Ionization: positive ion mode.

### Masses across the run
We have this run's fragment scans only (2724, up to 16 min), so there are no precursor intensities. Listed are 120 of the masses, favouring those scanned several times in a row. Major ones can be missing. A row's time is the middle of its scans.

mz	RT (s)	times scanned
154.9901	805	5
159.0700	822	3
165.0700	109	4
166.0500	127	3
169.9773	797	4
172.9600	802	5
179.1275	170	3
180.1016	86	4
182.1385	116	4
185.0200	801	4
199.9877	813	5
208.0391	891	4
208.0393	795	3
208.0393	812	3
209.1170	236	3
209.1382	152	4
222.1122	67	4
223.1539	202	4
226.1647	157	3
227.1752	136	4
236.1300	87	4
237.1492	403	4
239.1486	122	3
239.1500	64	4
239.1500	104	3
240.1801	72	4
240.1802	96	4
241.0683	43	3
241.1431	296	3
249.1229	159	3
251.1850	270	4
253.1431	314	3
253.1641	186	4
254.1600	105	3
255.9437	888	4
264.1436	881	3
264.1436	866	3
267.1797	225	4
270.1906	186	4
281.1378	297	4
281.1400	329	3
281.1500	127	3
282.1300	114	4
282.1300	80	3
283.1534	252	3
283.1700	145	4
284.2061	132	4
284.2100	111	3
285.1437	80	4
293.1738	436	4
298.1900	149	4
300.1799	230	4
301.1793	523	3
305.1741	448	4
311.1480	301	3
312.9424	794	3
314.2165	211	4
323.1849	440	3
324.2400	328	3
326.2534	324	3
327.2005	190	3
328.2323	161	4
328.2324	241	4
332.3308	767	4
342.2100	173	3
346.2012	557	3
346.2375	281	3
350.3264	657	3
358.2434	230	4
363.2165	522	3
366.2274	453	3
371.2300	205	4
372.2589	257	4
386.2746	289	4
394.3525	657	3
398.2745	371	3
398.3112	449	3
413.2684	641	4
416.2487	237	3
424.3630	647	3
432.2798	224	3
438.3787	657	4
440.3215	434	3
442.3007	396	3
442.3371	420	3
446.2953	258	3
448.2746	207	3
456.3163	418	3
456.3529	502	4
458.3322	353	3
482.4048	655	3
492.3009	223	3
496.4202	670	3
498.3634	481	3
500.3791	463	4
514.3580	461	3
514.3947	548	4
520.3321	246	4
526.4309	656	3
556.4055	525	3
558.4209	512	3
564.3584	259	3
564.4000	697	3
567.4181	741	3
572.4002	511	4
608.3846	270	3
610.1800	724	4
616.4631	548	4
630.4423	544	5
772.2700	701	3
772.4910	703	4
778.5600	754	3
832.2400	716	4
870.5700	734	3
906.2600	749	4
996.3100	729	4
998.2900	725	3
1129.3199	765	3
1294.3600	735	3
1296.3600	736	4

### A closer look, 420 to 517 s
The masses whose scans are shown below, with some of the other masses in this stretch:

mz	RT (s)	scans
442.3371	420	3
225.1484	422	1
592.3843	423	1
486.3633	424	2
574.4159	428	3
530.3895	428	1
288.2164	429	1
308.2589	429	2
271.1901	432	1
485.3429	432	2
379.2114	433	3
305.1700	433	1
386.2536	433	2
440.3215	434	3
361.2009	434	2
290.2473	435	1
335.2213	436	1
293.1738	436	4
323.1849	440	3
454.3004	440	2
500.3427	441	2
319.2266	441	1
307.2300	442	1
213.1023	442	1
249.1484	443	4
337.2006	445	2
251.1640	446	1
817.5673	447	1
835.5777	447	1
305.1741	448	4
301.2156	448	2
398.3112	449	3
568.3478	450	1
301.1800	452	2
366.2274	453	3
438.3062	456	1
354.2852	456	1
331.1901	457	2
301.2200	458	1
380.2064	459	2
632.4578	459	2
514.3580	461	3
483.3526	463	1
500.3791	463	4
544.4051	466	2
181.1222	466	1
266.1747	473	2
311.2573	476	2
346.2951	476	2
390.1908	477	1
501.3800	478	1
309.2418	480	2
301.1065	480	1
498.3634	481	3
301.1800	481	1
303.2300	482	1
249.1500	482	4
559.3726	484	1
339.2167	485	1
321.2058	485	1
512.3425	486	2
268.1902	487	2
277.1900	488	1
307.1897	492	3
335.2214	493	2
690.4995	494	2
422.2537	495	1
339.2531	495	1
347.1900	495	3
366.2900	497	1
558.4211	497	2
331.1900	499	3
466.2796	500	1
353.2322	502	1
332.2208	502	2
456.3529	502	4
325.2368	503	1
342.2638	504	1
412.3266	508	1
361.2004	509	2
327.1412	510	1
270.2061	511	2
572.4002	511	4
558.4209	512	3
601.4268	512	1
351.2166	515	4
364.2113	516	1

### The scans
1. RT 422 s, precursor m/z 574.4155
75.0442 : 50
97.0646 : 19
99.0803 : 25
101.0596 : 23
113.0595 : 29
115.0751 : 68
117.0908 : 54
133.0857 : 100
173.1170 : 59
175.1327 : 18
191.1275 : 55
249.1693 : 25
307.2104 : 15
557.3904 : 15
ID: C27H60NO11+; most likely C27H56O11 as [M+NH4]+. No structure assigned. Estimated probability 0.93.
Peak assignments:
557.3904: C27H57O11+
307.2104: C15H31O6+
249.1693: C12H25O5+
191.1275: C9H19O4+
175.1327: C9H19O3+
173.1170: C9H17O3+
117.0908: C6H13O2+
115.0751: C6H11O2+
113.0595: C6H9O2+
101.0596: C5H9O2+
99.0803: C6H11O+
97.0646: C6H9O+
75.0442: C3H7O2+

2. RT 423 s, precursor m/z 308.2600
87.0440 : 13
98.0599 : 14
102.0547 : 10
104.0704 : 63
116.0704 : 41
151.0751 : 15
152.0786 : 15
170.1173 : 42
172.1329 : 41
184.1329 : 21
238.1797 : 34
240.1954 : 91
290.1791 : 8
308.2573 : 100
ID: Fragments with one fitting formula: 172.1329 C9H18NO2+, 170.1173 C9H16NO2+, 151.0751 C9H11O2+, 116.0704 C5H10NO2+, 104.0704 C4H10NO2+, 102.0547 C4H8NO2+, 98.0599 C5H8NO+, 87.0440 C4H7O2+.

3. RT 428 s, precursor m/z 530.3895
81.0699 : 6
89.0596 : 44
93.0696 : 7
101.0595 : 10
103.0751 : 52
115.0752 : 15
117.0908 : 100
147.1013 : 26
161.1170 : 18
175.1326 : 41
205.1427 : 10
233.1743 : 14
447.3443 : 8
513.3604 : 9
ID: C25H56NO10+; most likely C25H52O10 as [M+NH4]+. No structure assigned. Estimated probability 0.94. Class: Organooxygen compounds.
Peak assignments:
233.1743: C12H25O4+
205.1427: C10H21O4+
175.1326: C9H19O3+
161.1170: C8H17O3+
147.1013: C7H15O3+
117.0908: C6H13O2+
115.0752: C6H11O2+
103.0751: C5H11O2+
101.0595: C5H9O2+
93.0696: C7H9+
89.0596: C4H9O2+
81.0699: C6H9+

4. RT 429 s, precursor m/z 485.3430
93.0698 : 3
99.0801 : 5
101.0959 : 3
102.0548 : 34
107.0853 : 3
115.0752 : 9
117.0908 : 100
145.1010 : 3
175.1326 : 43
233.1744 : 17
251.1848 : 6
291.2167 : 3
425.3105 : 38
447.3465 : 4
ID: Ion formula probably C22H49N2O9+. Estimated probability 0.53.
Peak assignments:
425.3105: C21H45O8+
251.1848: C12H27O5+
233.1744: C12H25O4+
175.1326: C9H19O3+
117.0908: C6H13O2+
115.0752: C6H11O2+
102.0548: C4H8NO2+
99.0801: C6H11O+

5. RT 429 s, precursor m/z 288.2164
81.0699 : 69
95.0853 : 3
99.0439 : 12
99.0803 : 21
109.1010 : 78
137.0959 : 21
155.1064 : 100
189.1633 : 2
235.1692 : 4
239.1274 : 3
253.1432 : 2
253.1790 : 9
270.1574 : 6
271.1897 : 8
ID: Composition C15H30NO4+; not identified further. Estimated probability 1.00.
Peak assignments:
271.1897: C15H27O4+
253.1790: C15H25O3+
155.1064: C9H15O2+
137.0959: C9H13O+
109.1010: C8H13+
99.0803: C6H11O+
99.0439: C5H7O2+
81.0699: C6H9+

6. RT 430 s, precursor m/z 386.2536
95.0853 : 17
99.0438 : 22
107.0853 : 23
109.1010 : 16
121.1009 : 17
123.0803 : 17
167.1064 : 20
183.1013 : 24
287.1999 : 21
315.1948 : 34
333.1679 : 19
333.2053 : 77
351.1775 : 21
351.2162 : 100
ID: C20H36NO6+; most likely C20H32O6 as [M+NH4]+. No structure assigned. Estimated probability 0.95.
Peak assignments:
351.2162: C20H31O5+
333.2053: C20H29O4+
315.1948: C20H27O3+
287.1999: C19H27O2+
183.1013: C10H15O3+
167.1064: C10H15O2+
123.0803: C8H11O+
109.1010: C8H13+
107.0853: C8H11+
99.0438: C5H7O2+
95.0853: C7H11+

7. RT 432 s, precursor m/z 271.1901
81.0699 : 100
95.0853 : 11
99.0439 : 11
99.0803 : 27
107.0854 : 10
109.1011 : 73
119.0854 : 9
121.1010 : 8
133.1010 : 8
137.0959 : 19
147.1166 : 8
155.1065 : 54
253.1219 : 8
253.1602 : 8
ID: C15H27O4+; most likely C15H26O4 as [M+H]+. No structure assigned. Estimated probability 0.83.
Peak assignments:
155.1065: C9H15O2+
137.0959: C9H13O+
119.0854: C9H11+
109.1011: C8H13+
107.0854: C8H11+
99.0803: C6H11O+
99.0439: C5H7O2+
95.0853: C7H11+
81.0699: C6H9+

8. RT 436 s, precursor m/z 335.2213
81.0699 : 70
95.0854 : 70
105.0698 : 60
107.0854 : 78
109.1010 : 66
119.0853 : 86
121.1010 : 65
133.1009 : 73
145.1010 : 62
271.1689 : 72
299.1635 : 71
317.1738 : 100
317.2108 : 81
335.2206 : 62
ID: Composition C20H31O4+; not identified further. Estimated probability 1.00.
Peak assignments:
335.2206: C20H31O4+ precursor
317.2108: C20H29O3+
271.1689: C18H23O2+
119.0853: C9H11+
109.1010: C8H13+
107.0854: C8H11+
105.0698: C8H9+
95.0854: C7H11+
81.0699: C6H9+

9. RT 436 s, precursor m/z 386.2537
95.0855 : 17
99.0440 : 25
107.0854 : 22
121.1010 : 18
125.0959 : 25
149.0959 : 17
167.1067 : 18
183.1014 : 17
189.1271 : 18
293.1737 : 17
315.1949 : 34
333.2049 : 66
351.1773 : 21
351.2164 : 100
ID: Ion formula probably C20H36NO6+. Estimated probability 0.85.
Peak assignments:
351.2164: C20H31O5+
333.2049: C20H29O4+
315.1949: C20H27O3+
293.1737: C17H25O4+
189.1271: C13H17O+
183.1014: C10H15O3+
167.1067: C10H15O2+
149.0959: C10H13O+
125.0959: C8H13O+
107.0854: C8H11+
99.0440: C5H7O2+
95.0855: C7H11+

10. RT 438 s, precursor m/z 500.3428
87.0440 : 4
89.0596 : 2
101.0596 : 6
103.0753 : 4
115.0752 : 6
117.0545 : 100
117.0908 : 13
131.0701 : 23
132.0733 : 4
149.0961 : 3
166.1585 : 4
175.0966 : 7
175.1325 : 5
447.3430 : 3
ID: C23H50NO10+; most likely C23H46O10 as [M+NH4]+. No structure assigned. Estimated probability 0.88.
Peak assignments:
175.1325: C9H19O3+
175.0966: C8H15O4+
131.0701: C6H11O3+
117.0908: C6H13O2+
117.0545: C5H9O3+
115.0752: C6H11O2+
101.0596: C5H9O2+
87.0440: C4H7O2+
Possible structures for C23H46O10 [M+NH4]+ (probability):
CC(O)COC(C)COC(C)COC(C)COC(C)COC(C)COC(C)COCC(=O)O (in silico), p=0.12
CC(CO)OCC(C)OCC(C)OCC(C)OCC(C)OCC(C)OCC(C)OCC(=O)O (in silico), p=0.04
CC(O)COC(C)COC(C)COC(C)COC(C)COC(C)COC(C)COC(=O)CO (in silico), p=0.03
not listed, p=0.81

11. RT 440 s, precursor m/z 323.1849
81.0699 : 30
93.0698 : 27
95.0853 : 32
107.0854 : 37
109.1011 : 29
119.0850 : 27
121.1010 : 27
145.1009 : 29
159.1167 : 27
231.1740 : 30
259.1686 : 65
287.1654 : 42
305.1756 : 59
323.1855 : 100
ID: C18H27O5+; most likely C18H26O5 as [M+H]+. No structure assigned. Estimated probability 0.88.
Peak assignments:
323.1855: C18H27O5+ precursor
259.1686: C17H23O2+
231.1740: C16H23O+
119.0850: C9H11+
109.1011: C8H13+
107.0854: C8H11+
95.0853: C7H11+
93.0698: C7H9+
81.0699: C6H9+

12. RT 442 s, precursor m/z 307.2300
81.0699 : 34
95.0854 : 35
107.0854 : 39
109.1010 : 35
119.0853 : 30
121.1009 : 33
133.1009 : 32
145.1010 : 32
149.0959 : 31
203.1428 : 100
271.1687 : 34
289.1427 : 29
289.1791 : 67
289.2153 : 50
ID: Fragments with one fitting formula: 107.0854 C8H11+, 95.0854 C7H11+, 81.0699 C6H9+.

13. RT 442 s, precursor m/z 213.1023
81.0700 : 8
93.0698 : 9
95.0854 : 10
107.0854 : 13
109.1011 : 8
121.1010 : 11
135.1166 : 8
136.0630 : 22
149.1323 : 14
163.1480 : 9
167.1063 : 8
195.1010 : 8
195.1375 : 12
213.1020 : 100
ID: C13H13N2O+; most likely C13H12N2O as [M+H]+. No structure assigned.

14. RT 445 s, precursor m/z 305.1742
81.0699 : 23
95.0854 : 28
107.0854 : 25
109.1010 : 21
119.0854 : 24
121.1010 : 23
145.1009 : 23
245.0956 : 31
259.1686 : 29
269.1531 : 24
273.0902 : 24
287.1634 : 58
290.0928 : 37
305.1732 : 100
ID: C18H25O4+; most likely C18H24O4 as [M+H]+. No structure assigned. Estimated probability 0.71.
Peak assignments:
305.1732: C18H25O4+ precursor
287.1634: C18H23O3+
269.1531: C18H21O2+
259.1686: C17H23O2+
119.0854: C9H11+
109.1010: C8H13+
107.0854: C8H11+
95.0854: C7H11+
81.0699: C6H9+
Possible structures for C18H24O4 [M+H]+ (probability):
C=C1CCC(C2CC(=O)OC2=O)C(=O)CCC2C1CC2(C)C, p=0.21
not listed, p=0.79

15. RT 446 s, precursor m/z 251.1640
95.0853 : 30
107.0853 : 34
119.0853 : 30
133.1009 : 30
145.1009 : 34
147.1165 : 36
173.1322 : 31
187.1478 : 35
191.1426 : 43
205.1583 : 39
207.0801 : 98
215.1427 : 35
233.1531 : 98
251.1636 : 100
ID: C15H23O3+; most likely C15H22O3 as [M+H]+. No structure assigned. Estimated probability 0.88.
Peak assignments:
251.1636: C15H23O3+ precursor
233.1531: C15H21O2+
215.1427: C15H19O+
205.1583: C14H21O+
191.1426: C13H19O+
187.1478: C14H19+
173.1322: C13H17+
119.0853: C9H11+
107.0853: C8H11+
95.0853: C7H11+

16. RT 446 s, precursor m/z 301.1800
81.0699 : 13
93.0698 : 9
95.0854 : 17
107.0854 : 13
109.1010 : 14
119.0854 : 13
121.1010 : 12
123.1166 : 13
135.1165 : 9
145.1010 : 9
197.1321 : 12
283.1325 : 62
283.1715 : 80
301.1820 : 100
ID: Fragments with one fitting formula: 135.1165 C10H15+, 123.1166 C9H15+, 119.0854 C9H11+, 109.1010 C8H13+, 107.0854 C8H11+, 95.0854 C7H11+, 93.0698 C7H9+, 81.0699 C6H9+.

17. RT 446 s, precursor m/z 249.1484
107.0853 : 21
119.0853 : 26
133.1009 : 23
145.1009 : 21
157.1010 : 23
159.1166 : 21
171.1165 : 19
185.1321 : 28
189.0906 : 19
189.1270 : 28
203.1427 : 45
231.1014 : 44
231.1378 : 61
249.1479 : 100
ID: C15H21O3+; most likely C15H20O3 as [M+H]+. No structure assigned. Estimated probability 0.81. Class: Prenol lipids.
Peak assignments:
249.1479: C15H21O3+ precursor
231.1378: C15H19O2+
203.1427: C14H19O+
189.1270: C13H17O+
189.0906: C12H13O2+
185.1321: C14H17+
171.1165: C13H15+
157.1010: C12H13+
119.0853: C9H11+
107.0853: C8H11+

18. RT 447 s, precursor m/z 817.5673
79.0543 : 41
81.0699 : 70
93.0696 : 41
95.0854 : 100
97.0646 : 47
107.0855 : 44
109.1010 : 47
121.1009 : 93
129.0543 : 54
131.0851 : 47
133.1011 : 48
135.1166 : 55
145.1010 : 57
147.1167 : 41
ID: Fragments with one fitting formula: 135.1166 C10H15+, 131.0851 C10H11+, 129.0543 C6H9O3+, 109.1010 C8H13+, 107.0855 C8H11+, 97.0646 C6H9O+, 95.0854 C7H11+, 93.0696 C7H9+, 81.0699 C6H9+, 79.0543 C6H7+.

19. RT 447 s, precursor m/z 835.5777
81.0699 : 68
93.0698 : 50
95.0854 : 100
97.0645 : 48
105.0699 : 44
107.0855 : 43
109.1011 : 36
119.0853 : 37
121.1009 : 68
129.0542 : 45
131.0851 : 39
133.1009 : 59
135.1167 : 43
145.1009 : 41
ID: Fragments with one fitting formula: 135.1167 C10H15+, 131.0851 C10H11+, 129.0542 C6H9O3+, 119.0853 C9H11+, 109.1011 C8H13+, 107.0855 C8H11+, 105.0699 C8H9+, 97.0645 C6H9O+, 95.0854 C7H11+, 93.0698 C7H9+, 81.0699 C6H9+.

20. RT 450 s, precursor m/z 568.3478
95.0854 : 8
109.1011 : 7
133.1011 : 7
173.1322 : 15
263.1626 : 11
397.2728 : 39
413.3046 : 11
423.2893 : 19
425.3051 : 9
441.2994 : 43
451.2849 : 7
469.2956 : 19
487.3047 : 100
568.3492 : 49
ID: Fragments with one fitting formula: 173.1322 C13H17+, 109.1011 C8H13+, 95.0854 C7H11+.

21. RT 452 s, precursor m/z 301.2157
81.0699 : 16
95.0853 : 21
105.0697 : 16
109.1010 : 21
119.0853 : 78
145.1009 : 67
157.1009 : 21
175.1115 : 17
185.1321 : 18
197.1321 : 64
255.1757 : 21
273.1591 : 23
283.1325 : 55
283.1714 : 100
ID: Ion formula probably C20H29O2+. Estimated probability 0.82.
Peak assignments:
197.1321: C15H17+
185.1321: C14H17+
175.1115: C12H15O+
157.1009: C12H13+
119.0853: C9H11+
109.1010: C8H13+
105.0697: C8H9+
95.0853: C7H11+
81.0699: C6H9+

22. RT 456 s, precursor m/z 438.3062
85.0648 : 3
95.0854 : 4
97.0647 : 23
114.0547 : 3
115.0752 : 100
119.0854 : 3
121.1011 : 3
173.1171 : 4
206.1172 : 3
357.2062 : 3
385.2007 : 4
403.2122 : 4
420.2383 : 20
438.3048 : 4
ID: Ranked ion formulas (unconfirmed): C21H44NO8+ 0.24. Fragments with one fitting formula: 115.0752 C6H11O2+, 97.0647 C6H9O+.

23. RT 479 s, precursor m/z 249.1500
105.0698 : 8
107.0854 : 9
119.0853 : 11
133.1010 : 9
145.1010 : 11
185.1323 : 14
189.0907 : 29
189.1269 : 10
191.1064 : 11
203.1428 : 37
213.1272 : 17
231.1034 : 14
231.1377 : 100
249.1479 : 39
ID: Fragments with one fitting formula: 119.0853 C9H11+, 107.0854 C8H11+, 105.0698 C8H9+.

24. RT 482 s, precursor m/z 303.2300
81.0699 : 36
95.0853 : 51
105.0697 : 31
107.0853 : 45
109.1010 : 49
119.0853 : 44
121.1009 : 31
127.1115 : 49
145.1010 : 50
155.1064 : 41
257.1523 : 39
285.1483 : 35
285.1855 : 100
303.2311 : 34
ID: Composition C20H31O2+; not identified further. Estimated probability 1.00.
Peak assignments:
303.2311: C20H31O2+ precursor
155.1064: C9H15O2+
127.1115: C8H15O+
119.0853: C9H11+
109.1010: C8H13+
107.0853: C8H11+
105.0697: C8H9+
95.0853: C7H11+
81.0699: C6H9+

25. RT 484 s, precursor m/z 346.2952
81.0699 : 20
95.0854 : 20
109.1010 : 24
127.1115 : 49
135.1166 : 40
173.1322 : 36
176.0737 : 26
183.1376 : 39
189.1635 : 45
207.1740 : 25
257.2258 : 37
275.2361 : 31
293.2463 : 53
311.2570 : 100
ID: Ranked ion formulas (unconfirmed): C19H40NO4+ 0.68. If right, neutral C19H36O4, [M+NH4]+. If C19H40NO4+: assigned product ions: 311.2570 C19H35O3+, 293.2463 C19H33O2+, 275.2361 C19H31O+, 257.2258 C19H29+, 189.1635 C14H21+, 183.1376 C11H19O2+, 173.1322 C13H17+, 135.1166 C10H15+, 127.1115 C8H15O+, 109.1010 C8H13+, 95.0854 C7H11+, 81.0699 C6H9+. Neutral losses: H2O + NH3 to 311.2570.

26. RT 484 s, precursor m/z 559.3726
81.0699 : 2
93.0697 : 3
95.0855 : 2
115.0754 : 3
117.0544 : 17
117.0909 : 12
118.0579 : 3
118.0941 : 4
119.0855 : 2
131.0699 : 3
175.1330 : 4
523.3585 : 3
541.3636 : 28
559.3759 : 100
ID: Ion formula probably C32H51N2O6+. A better scan would help confirm this. Estimated probability 0.76.
Peak assignments:
559.3759: C32H51N2O6+ precursor
541.3636: C32H49N2O5+
175.1330: C9H19O3+
131.0699: C6H11O3+
119.0855: C9H11+
117.0909: C6H13O2+
117.0544: C5H9O3+
115.0754: C6H11O2+
95.0855: C7H11+
93.0697: C7H9+
81.0699: C6H9+

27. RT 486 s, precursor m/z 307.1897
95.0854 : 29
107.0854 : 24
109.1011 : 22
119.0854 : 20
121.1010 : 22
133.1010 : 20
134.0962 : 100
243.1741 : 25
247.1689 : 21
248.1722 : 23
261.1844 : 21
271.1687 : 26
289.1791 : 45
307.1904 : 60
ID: Composition C18H27O4+; not identified further. Estimated probability 0.99.
Peak assignments:
307.1904: C18H27O4+ precursor
289.1791: C18H25O3+
271.1687: C18H23O2+
261.1844: C17H25O2+
247.1689: C16H23O2+
243.1741: C17H23O+
119.0854: C9H11+
109.1011: C8H13+
107.0854: C8H11+
95.0854: C7H11+

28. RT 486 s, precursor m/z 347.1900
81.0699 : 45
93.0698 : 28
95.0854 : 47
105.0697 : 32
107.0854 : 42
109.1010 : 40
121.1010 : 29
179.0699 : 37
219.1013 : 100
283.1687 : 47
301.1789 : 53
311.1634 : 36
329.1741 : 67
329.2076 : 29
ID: Fragments with one fitting formula: 109.1010 C8H13+, 107.0854 C8H11+, 105.0697 C8H9+, 95.0854 C7H11+, 93.0698 C7H9+, 81.0699 C6H9+.

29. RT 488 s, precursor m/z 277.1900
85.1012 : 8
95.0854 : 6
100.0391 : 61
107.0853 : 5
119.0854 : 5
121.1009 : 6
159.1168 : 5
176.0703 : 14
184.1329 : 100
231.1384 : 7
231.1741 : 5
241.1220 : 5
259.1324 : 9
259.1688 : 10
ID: C16H25N2O2+; most likely C16H24N2O2 as [M+H]+. No structure assigned. Estimated probability 0.80. Class: Benzene and substituted derivatives.
Peak assignments:
231.1384: C15H19O2+
184.1329: C10H18NO2+
176.0703: C10H10NO2+
119.0854: C9H11+
107.0853: C8H11+
100.0391: C4H6NO2+
95.0854: C7H11+
85.1012: C6H13+
Possible structures for C16H24N2O2 [M+H]+ (probability):
N-hexyl-N'-phenylbutanediamide, CCCCCCNC(=O)CCC(=O)Nc1ccccc1, p=0.31
not listed, p=0.69

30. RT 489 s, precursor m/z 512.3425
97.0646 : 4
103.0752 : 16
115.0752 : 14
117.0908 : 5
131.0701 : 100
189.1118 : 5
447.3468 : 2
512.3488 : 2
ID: Ion formula probably C24H50NO10+. Estimated probability 0.59.
Peak assignments:
189.1118: C9H17O4+
131.0701: C6H11O3+
117.0908: C6H13O2+
115.0752: C6H11O2+
103.0752: C5H11O2+

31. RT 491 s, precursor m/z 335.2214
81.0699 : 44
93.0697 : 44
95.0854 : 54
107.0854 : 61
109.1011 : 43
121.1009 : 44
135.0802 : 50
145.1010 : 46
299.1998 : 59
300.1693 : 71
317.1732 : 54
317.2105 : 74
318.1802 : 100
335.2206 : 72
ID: Composition C20H31O4+; not identified further. Estimated probability 1.00.
Peak assignments:
335.2206: C20H31O4+ precursor
317.2105: C20H29O3+
299.1998: C20H27O2+
135.0802: C9H11O+
109.1011: C8H13+
107.0854: C8H11+
95.0854: C7H11+
93.0697: C7H9+
81.0699: C6H9+

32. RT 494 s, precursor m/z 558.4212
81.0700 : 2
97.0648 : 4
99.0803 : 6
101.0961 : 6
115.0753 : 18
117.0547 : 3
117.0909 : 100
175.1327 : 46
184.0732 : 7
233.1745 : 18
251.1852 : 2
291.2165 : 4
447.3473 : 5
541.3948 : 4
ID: Tentatively PPG (9), CC(O)COC(C)COC(C)COC(C)COC(C)COC(C)COC(C)COC(C)COC(C)CO (C27H56O10, [M+NH4]+). Estimated probability 0.66. Class: Organooxygen compounds.
Peak assignments:
541.3948: C27H57O10+
233.1745: C12H25O4+
175.1327: C9H19O3+
117.0909: C6H13O2+
115.0753: C6H11O2+
101.0961: C6H13O+
99.0803: C6H11O+
Possible structures for C27H56O10 [M+NH4]+ (probability):
PPG (9), CC(O)COC(C)COC(C)COC(C)COC(C)COC(C)COC(C)COC(C)COC(C)CO, p=0.66
not listed, p=0.34

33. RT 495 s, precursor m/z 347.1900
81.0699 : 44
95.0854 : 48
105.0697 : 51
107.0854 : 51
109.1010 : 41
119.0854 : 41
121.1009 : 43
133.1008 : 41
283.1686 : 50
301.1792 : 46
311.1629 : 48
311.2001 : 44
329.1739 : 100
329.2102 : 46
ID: Reads as calcium adduct ion (CaC16H34NO2Cl+). Estimated probability 0.64.

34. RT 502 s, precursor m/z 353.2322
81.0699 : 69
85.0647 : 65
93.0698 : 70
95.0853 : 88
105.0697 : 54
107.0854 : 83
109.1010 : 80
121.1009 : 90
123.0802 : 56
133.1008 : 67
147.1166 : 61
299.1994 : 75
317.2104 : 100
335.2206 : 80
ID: Composition C20H33O5+; not identified further. A better scan would help confirm this. Estimated probability 0.98.
Peak assignments:
335.2206: C20H31O4+
317.2104: C20H29O3+
299.1994: C20H27O2+
123.0802: C8H11O+
109.1010: C8H13+
107.0854: C8H11+
105.0697: C8H9+
95.0853: C7H11+
93.0698: C7H9+
85.0647: C5H9O+
81.0699: C6H9+

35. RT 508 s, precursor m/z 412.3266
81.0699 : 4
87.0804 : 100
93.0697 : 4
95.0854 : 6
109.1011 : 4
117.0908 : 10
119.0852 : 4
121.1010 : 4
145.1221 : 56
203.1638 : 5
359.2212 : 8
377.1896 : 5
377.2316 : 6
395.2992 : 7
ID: [M+NH4]+ of C20H42O7; a weak lead is CCOCC(C)OCC(C)OCC(C)OCC(C)OCC(C)OCC(C)O or something close to it. Estimated probability 0.50.
Peak assignments:
395.2992: C20H43O7+
203.1638: C11H23O3+
145.1221: C8H17O2+
117.0908: C6H13O2+
109.1011: C8H13+
95.0854: C7H11+
93.0697: C7H9+
87.0804: C5H11O+
Possible structures for C20H42O7 [M+NH4]+ (probability):
CCOCC(C)OCC(C)OCC(C)OCC(C)OCC(C)OCC(C)O, p=0.37
CCOC(C)COC(C)COC(C)COC(C)COC(C)COC(C)CO, p=0.06
not listed, p=0.57

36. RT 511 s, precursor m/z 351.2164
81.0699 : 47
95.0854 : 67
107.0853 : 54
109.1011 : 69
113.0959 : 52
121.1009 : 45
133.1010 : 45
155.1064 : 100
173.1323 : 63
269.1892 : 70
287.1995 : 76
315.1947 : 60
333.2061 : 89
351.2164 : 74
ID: [M+H]+ of C20H30O5, probably CC1C2=CC(=O)OC2(O)CC2C1C(O)CC1C(C)(CO)CCCC21C. Estimated probability 0.75.
Peak assignments:
351.2164: C20H31O5+ precursor
333.2061: C20H29O4+
315.1947: C20H27O3+
287.1995: C19H27O2+
269.1892: C19H25O+
173.1323: C13H17+
155.1064: C9H15O2+
113.0959: C7H13O+
109.1011: C8H13+
107.0853: C8H11+
95.0854: C7H11+
81.0699: C6H9+
Possible structures for C20H30O5 [M+H]+ (probability):
CC1C2=CC(=O)OC2(O)CC2C1C(O)CC1C(C)(CO)CCCC21C, p=0.75
CC1(C(=O)O)CCCC2(C)C1CCC13CC(O)(CCC12O)C1(CO1)C3, p=0.04
Pedunculatic acid, CC(C)C12CC(O)C(=O)C3C4(C)CCCC(C)(C(=O)O)C4CCC31O2, p=0.03
not listed, p=0.18

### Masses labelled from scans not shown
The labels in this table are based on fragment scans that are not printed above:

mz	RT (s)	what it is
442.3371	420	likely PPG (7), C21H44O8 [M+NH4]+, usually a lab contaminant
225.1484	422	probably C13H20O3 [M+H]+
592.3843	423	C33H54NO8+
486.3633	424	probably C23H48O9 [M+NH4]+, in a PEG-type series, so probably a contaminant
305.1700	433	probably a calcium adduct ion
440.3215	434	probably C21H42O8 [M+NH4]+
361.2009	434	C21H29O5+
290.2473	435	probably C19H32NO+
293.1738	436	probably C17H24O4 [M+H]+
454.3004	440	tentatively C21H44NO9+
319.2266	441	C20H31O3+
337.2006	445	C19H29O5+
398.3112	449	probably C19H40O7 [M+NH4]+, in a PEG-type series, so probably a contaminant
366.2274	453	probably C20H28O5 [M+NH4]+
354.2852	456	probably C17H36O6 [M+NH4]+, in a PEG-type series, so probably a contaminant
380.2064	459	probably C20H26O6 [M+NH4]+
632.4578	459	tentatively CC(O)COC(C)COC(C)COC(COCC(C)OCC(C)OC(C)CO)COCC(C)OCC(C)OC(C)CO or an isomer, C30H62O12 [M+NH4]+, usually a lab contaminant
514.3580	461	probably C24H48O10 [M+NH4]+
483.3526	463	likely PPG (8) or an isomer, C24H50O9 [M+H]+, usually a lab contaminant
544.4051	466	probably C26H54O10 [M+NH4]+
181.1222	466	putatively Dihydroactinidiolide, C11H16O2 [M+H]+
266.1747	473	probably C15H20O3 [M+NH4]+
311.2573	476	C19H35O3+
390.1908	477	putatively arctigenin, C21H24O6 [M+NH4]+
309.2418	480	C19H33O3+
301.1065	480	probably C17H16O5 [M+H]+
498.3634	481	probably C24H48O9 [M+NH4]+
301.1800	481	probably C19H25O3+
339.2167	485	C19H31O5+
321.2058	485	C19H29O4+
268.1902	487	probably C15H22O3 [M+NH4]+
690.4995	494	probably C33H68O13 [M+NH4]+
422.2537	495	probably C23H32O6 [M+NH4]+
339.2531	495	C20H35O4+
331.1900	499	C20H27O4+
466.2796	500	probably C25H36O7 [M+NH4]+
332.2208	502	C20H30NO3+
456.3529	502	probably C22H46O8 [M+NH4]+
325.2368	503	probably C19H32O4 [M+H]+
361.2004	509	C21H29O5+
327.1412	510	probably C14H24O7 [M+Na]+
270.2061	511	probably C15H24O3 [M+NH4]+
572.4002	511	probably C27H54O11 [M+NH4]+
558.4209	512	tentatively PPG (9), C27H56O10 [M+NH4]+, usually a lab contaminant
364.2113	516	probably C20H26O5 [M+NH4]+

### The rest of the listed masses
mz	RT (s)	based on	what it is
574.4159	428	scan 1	probably C27H56O11 [M+NH4]+, in a PEG-type series, so probably a contaminant
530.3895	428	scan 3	probably C25H52O10 [M+NH4]+, in a PEG-type series, so probably a contaminant
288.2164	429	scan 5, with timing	probably [M+NH4]+ of the molecule that gives 271.1901 (C15H26O4)
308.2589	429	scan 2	not assigned
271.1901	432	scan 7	probably C15H26O4 [M+H]+
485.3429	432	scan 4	tentatively C22H49N2O9+
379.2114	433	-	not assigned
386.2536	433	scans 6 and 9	probably C20H32O6 [M+NH4]+
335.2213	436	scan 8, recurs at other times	C20H31O4+ (perhaps background, or a peak's tail)
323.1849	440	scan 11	probably C18H26O5 [M+H]+
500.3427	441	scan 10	probably C23H46O10 [M+NH4]+
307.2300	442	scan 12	not assigned
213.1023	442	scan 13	probably C13H12N2O [M+H]+
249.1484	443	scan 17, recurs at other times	probably C15H20O3 [M+H]+ (perhaps background, or a peak's tail)
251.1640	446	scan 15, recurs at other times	probably C15H22O3 [M+H]+ (perhaps background, or a peak's tail)
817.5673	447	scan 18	not assigned
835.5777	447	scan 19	not assigned
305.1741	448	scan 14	probably C18H24O4 [M+H]+
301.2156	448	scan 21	tentatively C20H29O2+
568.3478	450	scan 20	not assigned
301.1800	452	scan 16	not assigned
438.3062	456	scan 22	not assigned
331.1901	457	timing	probably [M+H-H2O]+ of the molecule that gives 366.2274 (C20H28O5)
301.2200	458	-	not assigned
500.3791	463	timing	probably [M+NH4]+ of the molecule that gives 483.3526 (likely PPG (8) or an isomer), usually a lab contaminant
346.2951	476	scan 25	not assigned
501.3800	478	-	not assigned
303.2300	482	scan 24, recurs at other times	C20H31O2+ (perhaps background, or a peak's tail)
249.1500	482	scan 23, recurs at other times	not assigned (perhaps background, or a peak's tail)
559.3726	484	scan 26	tentatively C32H51N2O6+
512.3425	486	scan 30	tentatively C24H50NO10+
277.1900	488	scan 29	probably C16H24N2O2 [M+H]+
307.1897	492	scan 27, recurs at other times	C18H27O4+ (perhaps background, or a peak's tail)
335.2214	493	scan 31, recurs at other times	C20H31O4+ (perhaps background, or a peak's tail)
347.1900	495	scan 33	probably a calcium adduct ion
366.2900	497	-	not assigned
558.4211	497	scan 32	tentatively PPG (9), C27H56O10 [M+NH4]+, usually a lab contaminant
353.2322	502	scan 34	probably C20H33O5+
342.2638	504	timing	probably [M+NH4]+ of the molecule that gives 325.2368 (C19H32O4)
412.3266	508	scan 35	tentatively CCOCC(C)OCC(C)OCC(C)OCC(C)OCC(C)OCC(C)O or an isomer, C20H42O7 [M+NH4]+, usually a lab contaminant
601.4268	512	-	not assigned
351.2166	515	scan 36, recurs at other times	likely CC1C2=CC(=O)OC2(O)CC2C1C(O)CC1C(C)(CO)CCCC21C, C20H30O5 [M+H]+ (perhaps background, or a peak's tail)

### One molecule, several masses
- At 432 s, 2 masses probably come from one molecule, C15H26O4: 271.1901 [M+H]+ and 288.2164 [M+NH4]+.
- At 453 s, 2 masses probably come from one molecule, C20H28O5: 366.2274 [M+NH4]+ and 331.1901 [M+H-H2O]+.
- At 463 s, 2 masses probably come from one molecule, likely PPG (8) or an isomer (C24H50O9), usually a lab contaminant: 483.3526 [M+H]+ and 500.3791 [M+NH4]+.
- At 503 s, 2 masses probably come from one molecule, C19H32O4: 325.2368 [M+H]+ and 342.2638 [M+NH4]+.